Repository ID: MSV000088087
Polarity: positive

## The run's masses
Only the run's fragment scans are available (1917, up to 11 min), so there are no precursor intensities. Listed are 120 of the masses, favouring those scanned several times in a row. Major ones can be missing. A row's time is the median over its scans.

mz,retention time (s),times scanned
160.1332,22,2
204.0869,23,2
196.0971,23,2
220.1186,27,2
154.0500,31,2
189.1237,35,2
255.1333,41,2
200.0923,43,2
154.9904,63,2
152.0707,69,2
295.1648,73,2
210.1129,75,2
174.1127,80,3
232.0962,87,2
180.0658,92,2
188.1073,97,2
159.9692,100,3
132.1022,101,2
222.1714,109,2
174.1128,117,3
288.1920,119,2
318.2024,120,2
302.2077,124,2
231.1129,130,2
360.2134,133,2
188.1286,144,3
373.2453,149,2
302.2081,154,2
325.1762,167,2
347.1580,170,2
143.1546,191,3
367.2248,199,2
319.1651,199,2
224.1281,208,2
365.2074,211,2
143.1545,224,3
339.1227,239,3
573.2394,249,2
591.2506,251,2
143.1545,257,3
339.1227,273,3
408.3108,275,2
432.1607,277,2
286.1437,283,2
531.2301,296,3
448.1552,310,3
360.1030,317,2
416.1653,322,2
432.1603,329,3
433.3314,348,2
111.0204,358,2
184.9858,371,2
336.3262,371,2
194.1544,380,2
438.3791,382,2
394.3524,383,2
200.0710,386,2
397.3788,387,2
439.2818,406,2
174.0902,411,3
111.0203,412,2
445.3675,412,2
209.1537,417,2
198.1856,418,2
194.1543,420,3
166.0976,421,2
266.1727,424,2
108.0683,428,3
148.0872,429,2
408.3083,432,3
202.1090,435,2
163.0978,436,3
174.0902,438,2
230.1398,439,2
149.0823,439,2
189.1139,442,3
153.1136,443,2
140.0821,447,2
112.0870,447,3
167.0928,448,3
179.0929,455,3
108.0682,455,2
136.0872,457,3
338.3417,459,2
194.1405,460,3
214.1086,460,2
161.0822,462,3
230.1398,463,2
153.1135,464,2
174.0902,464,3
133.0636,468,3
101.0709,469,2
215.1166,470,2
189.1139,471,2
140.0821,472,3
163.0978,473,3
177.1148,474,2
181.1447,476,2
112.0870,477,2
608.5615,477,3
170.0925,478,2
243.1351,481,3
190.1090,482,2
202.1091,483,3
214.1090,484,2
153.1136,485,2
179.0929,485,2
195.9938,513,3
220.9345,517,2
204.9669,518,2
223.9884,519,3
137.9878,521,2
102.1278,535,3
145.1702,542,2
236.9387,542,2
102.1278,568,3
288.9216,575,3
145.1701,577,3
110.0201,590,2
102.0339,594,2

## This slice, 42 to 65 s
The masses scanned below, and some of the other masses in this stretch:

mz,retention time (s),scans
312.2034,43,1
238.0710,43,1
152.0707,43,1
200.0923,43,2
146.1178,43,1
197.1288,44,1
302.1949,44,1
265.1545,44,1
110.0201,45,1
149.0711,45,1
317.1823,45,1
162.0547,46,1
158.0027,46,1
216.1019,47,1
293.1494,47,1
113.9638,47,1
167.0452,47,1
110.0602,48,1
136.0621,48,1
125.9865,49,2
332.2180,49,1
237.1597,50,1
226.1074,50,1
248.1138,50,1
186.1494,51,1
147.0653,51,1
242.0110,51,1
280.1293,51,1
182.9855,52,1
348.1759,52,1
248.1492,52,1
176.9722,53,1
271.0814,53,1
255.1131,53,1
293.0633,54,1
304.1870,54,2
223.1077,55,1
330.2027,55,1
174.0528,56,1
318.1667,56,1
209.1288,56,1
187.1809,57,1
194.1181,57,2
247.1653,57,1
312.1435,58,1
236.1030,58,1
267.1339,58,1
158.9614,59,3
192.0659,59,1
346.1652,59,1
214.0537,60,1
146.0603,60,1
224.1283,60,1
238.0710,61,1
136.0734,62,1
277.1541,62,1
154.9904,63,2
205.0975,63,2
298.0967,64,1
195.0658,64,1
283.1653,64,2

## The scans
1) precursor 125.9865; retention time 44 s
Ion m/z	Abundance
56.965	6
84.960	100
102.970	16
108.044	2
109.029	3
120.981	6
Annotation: Likely calcium adduct ion: CaC3H4NO2+.

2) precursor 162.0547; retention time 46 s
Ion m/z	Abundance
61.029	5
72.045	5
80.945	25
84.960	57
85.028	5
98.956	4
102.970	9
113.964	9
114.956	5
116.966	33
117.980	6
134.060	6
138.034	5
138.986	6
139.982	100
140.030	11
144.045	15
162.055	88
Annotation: Likely magnesium adduct ion: MgC3H12N3OS+.

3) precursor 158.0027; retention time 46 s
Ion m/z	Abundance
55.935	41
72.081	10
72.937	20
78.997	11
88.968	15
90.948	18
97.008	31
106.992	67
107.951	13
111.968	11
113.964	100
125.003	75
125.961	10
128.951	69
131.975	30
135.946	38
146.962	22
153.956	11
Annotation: Likely iron adduct ion: FeC5H10O2+. A better scan would help confirm this.

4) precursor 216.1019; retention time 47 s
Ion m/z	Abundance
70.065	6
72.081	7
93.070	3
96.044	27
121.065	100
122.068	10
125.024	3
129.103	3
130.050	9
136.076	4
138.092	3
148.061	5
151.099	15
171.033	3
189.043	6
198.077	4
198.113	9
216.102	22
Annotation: Tentative composition C13H14NO2+.
Annotated peaks: m/z 216.102 C13H14NO2+ precursor; m/z 136.076 C8H10NO+ (loss of C5H4O); m/z 121.065 C8H9O+ (loss of C5H5NO); m/z 96.044 C5H6NO+; m/z 70.065 C4H8N+

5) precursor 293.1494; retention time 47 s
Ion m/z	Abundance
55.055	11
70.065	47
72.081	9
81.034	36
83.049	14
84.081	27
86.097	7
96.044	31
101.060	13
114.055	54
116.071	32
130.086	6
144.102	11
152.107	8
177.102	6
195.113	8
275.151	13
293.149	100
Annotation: Tentative composition C15H21N2O4+. This ion alone may not settle the call.
Annotated peaks: m/z 293.149 C15H21N2O4+ precursor; m/z 195.113 C10H15N2O2+ (loss of C5H6O2); m/z 177.102 C10H13N2O+; m/z 152.107 C9H14NO+; m/z 144.102 C7H14NO2+; m/z 130.086 C6H12NO2+; m/z 116.071 C5H10NO2+; m/z 114.055 C5H8NO2+; m/z 101.060 C5H9O2+; m/z 96.044 C5H6NO+; m/z 86.097 C5H12N+; m/z 84.081 C5H10N+; m/z 83.049 C5H7O+; m/z 81.034 C5H5O+; m/z 72.081 C4H10N+; m/z 70.065 C4H8N+; m/z 55.055 C4H7+

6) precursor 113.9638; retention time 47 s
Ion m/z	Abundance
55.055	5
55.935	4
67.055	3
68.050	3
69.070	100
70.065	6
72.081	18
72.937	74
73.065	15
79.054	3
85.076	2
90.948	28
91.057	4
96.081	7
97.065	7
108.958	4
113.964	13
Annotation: Likely iron adduct ion: FeC2H4NO+. A better scan would help confirm this.

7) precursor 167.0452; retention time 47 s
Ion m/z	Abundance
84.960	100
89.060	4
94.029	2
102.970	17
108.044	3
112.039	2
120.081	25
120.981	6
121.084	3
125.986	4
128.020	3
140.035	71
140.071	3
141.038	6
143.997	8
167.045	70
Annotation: C7H7N2O3+; most likely C7H6N2O3 as [M+H]+. No structure assigned.

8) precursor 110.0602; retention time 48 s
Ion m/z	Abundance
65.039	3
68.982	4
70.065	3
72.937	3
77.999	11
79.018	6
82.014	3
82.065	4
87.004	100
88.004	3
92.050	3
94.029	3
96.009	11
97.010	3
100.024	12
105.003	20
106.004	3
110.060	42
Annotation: Ion formula C6H8NO+; adduct and structure open. May be an in-source fragment. Some main peaks are unassigned, so the spectrum may be mixed.

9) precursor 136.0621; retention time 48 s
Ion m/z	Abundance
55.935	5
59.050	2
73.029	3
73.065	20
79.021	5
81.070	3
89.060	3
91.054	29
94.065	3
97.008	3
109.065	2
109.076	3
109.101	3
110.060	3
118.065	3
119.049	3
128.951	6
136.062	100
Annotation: Tentative composition C5H6N5+. This spectrum alone may not be enough to confirm it.

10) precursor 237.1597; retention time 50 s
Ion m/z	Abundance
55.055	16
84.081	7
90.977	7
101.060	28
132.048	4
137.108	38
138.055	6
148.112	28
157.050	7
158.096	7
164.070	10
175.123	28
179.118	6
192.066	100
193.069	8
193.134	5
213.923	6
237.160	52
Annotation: Tentative composition C13H21N2O2+.
Annotated peaks: m/z 237.160 C13H21N2O2+ precursor; m/z 193.134 C11H17N2O+ (loss of C2H4O); m/z 179.118 C10H15N2O+ (loss of C3H6O); m/z 175.123 C11H15N2+ (loss of C2H6O2); m/z 164.070 C9H10NO2+ (loss of C4H11N); m/z 158.096 C11H12N+; m/z 148.112 C10H14N+ (loss of C3H7NO2); m/z 138.055 C7H8NO2+ (loss of C6H13N); m/z 137.108 C8H13N2+; m/z 101.060 C5H9O2+; m/z 84.081 C5H10N+; m/z 55.055 C4H7+

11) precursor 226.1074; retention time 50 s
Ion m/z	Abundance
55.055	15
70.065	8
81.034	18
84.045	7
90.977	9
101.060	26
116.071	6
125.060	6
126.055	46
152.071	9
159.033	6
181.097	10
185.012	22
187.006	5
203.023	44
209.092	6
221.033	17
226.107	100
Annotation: C11H16NO4+; most likely C11H15NO4 as [M+H]+. No structure assigned.
Annotated peaks: m/z 226.107 C11H16NO4+ precursor; m/z 152.071 C8H10NO2+ (loss of C3H6O2); m/z 126.055 C6H8NO2+; m/z 125.060 C7H9O2+; m/z 116.071 C5H10NO2+; m/z 101.060 C5H9O2+; m/z 84.045 C4H6NO+; m/z 81.034 C5H5O+; m/z 70.065 C4H8N+; m/z 55.055 C4H7+

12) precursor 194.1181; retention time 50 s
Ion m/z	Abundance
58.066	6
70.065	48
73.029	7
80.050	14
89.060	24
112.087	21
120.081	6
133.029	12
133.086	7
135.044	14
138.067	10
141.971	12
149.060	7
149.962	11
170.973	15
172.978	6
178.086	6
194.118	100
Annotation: Tentative composition C11H16NO2+. A better scan would help confirm this.
Annotated peaks: m/z 194.118 C11H16NO2+ precursor; m/z 178.086 C10H12NO2+ (loss of CH4); m/z 149.060 C9H9O2+ (loss of C2H7N); m/z 135.044 C8H7O2+ (loss of C3H9N); m/z 120.081 C8H10N+ (loss of C3H6O2); m/z 80.050 C5H6N+; m/z 73.029 C3H5O2+; m/z 70.065 C4H8N+; m/z 58.066 C3H8N+

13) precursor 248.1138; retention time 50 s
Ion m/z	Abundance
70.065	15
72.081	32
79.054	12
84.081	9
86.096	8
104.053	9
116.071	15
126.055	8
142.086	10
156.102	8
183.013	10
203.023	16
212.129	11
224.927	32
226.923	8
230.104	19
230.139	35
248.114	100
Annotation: C11H14N5O2+; most likely C11H13N5O2 as [M+H]+. No structure assigned. A better scan would help confirm this.
Annotated peaks: m/z 248.114 C11H14N5O2+ precursor; m/z 230.104 C11H12N5O+ (loss of H2O); m/z 142.086 C7H12NO2+; m/z 126.055 C6H8NO2+; m/z 116.071 C5H10NO2+; m/z 84.081 C5H10N+; m/z 79.054 C6H7+; m/z 72.081 C4H10N+; m/z 70.065 C4H8N+

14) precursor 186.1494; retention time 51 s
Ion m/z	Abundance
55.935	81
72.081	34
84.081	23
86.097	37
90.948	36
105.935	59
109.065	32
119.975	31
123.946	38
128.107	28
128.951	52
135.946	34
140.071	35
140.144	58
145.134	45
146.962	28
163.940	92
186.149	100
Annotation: C10H20NO2+; most likely C10H19NO2 as [M+H]+. No structure assigned. Some main peaks are unassigned, so the spectrum may be mixed.

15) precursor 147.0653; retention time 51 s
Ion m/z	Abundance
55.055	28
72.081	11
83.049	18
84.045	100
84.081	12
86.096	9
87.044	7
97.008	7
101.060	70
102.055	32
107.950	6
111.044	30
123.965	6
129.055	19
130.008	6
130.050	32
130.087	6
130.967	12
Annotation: Neutral losses: H2O to 129.055, 2 H2O to 111.044, CH2O2 to 101.060, CH2O2 + H2O to 83.049. Small ions: 129.055 C6H9O3+, 102.055 C4H8NO2+, 101.060 C5H9O2+, 87.044 C4H7O2+, 84.081 C5H10N+, 84.045 C4H6NO+, 83.049 C5H7O+, 55.055 C4H7+.

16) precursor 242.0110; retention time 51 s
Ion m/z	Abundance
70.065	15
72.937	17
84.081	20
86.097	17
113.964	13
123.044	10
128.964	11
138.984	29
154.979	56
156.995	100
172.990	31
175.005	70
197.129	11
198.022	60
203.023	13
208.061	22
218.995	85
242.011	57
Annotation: Likely iron adduct ion: FeC8H12NO4+.

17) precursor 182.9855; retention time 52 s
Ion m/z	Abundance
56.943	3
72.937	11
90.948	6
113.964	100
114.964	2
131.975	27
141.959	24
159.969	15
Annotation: Likely inorganic or metal-containing ion.

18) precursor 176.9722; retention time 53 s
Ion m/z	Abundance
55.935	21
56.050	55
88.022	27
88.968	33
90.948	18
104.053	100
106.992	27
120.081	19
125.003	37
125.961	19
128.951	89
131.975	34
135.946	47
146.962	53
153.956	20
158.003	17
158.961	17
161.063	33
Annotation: Likely iron adduct ion: FeC3H7NO4+.

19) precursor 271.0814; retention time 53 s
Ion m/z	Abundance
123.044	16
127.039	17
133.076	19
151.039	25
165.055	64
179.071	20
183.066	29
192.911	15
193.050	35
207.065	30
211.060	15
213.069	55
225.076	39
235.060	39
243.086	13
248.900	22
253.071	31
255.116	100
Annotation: Neutral losses: H2O to 253.071, 2 H2O to 235.060, CH2O2 to 225.076, CH2O2 + H2O to 207.065. Small ions: 133.076 C8H9N2+, 127.039 C6H7O3+, 123.044 C7H7O2+.

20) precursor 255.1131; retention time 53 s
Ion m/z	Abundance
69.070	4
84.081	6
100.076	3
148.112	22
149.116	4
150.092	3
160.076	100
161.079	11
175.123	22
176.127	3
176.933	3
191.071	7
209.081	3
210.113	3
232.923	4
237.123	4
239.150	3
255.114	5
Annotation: Ranked ion formulas (unconfirmed): C15H15N2O2+ 0.64. The first would be C15H14N2O2 as [M+H]+. Under C15H15N2O2+: assigned product ions: 160.076 C10H10NO+, 84.081 C5H10N+.

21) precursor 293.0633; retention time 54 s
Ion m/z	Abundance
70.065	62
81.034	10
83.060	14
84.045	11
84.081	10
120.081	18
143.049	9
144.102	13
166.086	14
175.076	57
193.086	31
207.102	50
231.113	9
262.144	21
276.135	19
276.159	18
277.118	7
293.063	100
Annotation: Small ions: 144.102 C7H14NO2+, 84.081 C5H10N+, 84.045 C4H6NO+, 83.060 C4H7N2+, 81.034 C5H5O+, 70.065 C4H8N+.

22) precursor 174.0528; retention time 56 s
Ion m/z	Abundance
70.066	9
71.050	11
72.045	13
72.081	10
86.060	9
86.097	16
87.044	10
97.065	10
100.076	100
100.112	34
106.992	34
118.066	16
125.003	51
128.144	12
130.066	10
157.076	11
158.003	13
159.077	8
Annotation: Small ions: 118.066 C8H8N+, 97.065 C6H9O+, 86.060 C4H8NO+, 72.045 C3H6NO+, 71.050 C4H7O+, 70.066 C4H8N+.

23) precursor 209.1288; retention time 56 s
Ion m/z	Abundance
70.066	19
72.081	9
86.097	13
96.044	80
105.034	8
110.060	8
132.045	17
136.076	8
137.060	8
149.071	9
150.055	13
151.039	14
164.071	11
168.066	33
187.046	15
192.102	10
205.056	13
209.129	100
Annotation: Tentative composition C11H17N2O2+.
Annotated peaks: m/z 209.129 C11H17N2O2+ precursor; m/z 192.102 C11H14NO2+ (loss of NH3); m/z 164.071 C9H10NO2+ (loss of C2H7N); m/z 150.055 C8H8NO2+ (loss of C3H9N); m/z 149.071 C8H9N2O+ (loss of C3H8O); m/z 137.060 C8H9O2+ (loss of C3H8N2); m/z 136.076 C8H10NO+ (loss of C3H7NO); m/z 132.045 C8H6NO+; m/z 110.060 C6H8NO+ (loss of C5H9NO); m/z 105.034 C7H5O+; m/z 96.044 C5H6NO+; m/z 86.097 C5H12N+; m/z 72.081 C4H10N+; m/z 70.066 C4H8N+

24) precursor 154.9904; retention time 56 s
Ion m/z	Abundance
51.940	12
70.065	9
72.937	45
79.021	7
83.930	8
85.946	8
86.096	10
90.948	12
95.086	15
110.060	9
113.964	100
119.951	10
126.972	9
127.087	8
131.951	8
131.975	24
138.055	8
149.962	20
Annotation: Likely inorganic or metal-containing ion.

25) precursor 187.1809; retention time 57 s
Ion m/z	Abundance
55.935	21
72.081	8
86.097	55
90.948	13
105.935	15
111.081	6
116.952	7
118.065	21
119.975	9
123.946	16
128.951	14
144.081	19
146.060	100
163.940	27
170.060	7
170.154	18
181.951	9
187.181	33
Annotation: C10H23N2O+; most likely C10H22N2O as [M+H]+. No structure assigned. Some main peaks are unassigned, so the spectrum may be mixed.

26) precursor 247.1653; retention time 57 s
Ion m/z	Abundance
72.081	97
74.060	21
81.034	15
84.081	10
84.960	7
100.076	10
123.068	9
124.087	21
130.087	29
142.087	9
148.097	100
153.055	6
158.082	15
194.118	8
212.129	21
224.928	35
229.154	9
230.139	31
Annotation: [M+H]+ of C11H22N2O4; a weak lead is CCOC(=O)C(NC(=O)C(N)C(C)C)C(C)O or something close to it. Likely class: Carboxylic acids and derivatives.
Annotated peaks: m/z 230.139 C11H20NO4+ (loss of NH3); m/z 229.154 C11H21N2O3+ (loss of H2O); m/z 212.129 C11H18NO3+ (loss of H2O + NH3); m/z 194.118 C11H16NO2+ (loss of 2 H2O + NH3); m/z 158.082 C7H12NO3+ (loss of C4H11NO); m/z 148.097 C6H14NO3+ (loss of C5H9NO); m/z 142.087 C7H12NO2+; m/z 130.087 C6H12NO2+; m/z 100.076 C5H10NO+; m/z 84.081 C5H10N+; m/z 81.034 C5H5O+; m/z 74.060 C3H8NO+; m/z 72.081 C4H10N+

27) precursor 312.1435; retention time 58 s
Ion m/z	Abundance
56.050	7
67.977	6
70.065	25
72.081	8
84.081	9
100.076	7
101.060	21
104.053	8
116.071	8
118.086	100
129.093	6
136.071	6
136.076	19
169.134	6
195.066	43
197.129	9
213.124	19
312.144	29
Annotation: Tentative composition C15H22NO6+.
Annotated peaks: m/z 312.144 C15H22NO6+ precursor; m/z 195.066 C10H11O4+; m/z 136.076 C8H10NO+; m/z 118.086 C5H12NO2+; m/z 116.071 C5H10NO2+; m/z 101.060 C5H9O2+; m/z 100.076 C5H10NO+; m/z 84.081 C5H10N+; m/z 72.081 C4H10N+; m/z 70.065 C4H8N+; m/z 56.050 C3H6N+

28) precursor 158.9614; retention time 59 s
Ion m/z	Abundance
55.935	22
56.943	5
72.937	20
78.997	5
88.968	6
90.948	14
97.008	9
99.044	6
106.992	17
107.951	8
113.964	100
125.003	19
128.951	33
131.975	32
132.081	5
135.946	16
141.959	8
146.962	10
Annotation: Likely salt cluster ion.

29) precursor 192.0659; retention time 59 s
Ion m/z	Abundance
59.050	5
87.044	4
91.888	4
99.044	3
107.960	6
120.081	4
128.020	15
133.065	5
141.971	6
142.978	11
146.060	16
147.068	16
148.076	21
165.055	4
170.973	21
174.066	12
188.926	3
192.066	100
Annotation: Ion formula C10H10NO3+; adduct and structure open. A better scan would help confirm this.

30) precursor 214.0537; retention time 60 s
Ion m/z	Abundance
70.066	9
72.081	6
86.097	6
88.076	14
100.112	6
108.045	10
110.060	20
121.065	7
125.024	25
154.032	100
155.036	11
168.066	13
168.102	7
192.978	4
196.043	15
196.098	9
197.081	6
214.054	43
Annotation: Tentative composition C9H12NO3S+. This spectrum alone may not be enough to confirm it.
Annotated peaks: m/z 214.054 C9H12NO3S+ precursor; m/z 196.043 C9H10NO2S+ (loss of H2O); m/z 168.066 C8H10NO3+ (loss of CH2S); m/z 154.032 C7H8NOS+ (loss of C2H4O2); m/z 125.024 C6H5O3+ (loss of C3H7NS); m/z 121.065 C8H9O+ (loss of CH3NO2S); m/z 110.060 C6H8NO+; m/z 108.045 C6H6NO+; m/z 70.066 C4H8N+
Structure candidates for C9H11NO3S [M+H]+, most likely first: N-(4-hydroxy-3-methylsulfinylphenyl)acetamide, CC(=O)Nc1ccc(O)c(S(C)=O)c1 (0.46); something else (0.54)

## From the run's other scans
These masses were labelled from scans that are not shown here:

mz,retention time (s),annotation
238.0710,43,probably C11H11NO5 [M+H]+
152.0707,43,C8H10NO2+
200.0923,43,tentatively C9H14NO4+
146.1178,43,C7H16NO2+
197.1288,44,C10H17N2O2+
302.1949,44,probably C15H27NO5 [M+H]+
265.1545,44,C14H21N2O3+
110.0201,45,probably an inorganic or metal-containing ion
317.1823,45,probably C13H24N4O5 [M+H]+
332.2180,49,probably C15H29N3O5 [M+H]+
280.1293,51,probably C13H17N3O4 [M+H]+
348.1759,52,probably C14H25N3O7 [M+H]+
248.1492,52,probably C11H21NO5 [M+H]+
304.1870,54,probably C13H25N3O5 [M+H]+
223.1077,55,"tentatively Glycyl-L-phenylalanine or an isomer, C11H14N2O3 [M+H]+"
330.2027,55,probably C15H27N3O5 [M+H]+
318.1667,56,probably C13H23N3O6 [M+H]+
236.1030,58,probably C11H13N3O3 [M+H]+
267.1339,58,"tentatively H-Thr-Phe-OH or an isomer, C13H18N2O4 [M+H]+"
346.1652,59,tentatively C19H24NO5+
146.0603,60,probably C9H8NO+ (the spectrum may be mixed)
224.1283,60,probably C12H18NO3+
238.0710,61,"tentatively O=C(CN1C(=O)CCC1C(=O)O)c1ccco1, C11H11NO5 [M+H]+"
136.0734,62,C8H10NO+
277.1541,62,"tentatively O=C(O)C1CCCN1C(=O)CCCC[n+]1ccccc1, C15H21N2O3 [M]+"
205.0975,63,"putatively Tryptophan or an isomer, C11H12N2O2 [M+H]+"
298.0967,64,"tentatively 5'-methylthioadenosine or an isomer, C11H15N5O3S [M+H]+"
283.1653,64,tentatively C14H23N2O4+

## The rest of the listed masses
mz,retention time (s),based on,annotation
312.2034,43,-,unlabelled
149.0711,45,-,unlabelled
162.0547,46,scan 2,probably a magnesium adduct ion
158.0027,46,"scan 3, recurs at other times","probably an iron adduct ion (perhaps background, or a peak's tail)"
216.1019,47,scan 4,tentatively C13H14NO2+
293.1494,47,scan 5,tentatively C15H21N2O4+
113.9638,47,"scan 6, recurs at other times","probably an iron adduct ion (perhaps background, or a peak's tail)"
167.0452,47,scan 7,probably C7H6N2O3 [M+H]+
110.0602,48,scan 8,probably C6H8NO+ (the spectrum may be mixed)
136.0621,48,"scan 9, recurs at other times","tentatively C5H6N5+ (perhaps background, or a peak's tail)"
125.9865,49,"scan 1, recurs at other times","probably a calcium adduct ion (perhaps background, or a peak's tail)"
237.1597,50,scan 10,tentatively C13H21N2O2+
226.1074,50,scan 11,probably C11H15NO4 [M+H]+
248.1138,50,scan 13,probably C11H13N5O2 [M+H]+
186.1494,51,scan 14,probably C10H19NO2 [M+H]+ (the spectrum may be mixed)
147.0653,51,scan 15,unlabelled
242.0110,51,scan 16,probably an iron adduct ion
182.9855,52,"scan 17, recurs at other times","probably an inorganic or metal-containing ion (perhaps background, or a peak's tail)"
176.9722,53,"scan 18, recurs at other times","probably an iron adduct ion (perhaps background, or a peak's tail)"
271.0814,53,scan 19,unlabelled
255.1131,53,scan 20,unlabelled
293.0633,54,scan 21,unlabelled
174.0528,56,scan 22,unlabelled
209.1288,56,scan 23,tentatively C11H17N2O2+
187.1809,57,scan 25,probably C10H22N2O [M+H]+ (the spectrum may be mixed)
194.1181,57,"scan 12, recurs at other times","tentatively C11H16NO2+ (perhaps background, or a peak's tail)"
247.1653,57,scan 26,"tentatively CCOC(=O)C(NC(=O)C(N)C(C)C)C(C)O or an isomer, C11H22N2O4 [M+H]+"
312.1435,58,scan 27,tentatively C15H22NO6+
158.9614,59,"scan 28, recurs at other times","probably a salt cluster ion (perhaps background, or a peak's tail)"
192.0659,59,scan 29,probably C10H10NO3+
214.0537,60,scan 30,tentatively C9H12NO3S+
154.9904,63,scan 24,probably an inorganic or metal-containing ion
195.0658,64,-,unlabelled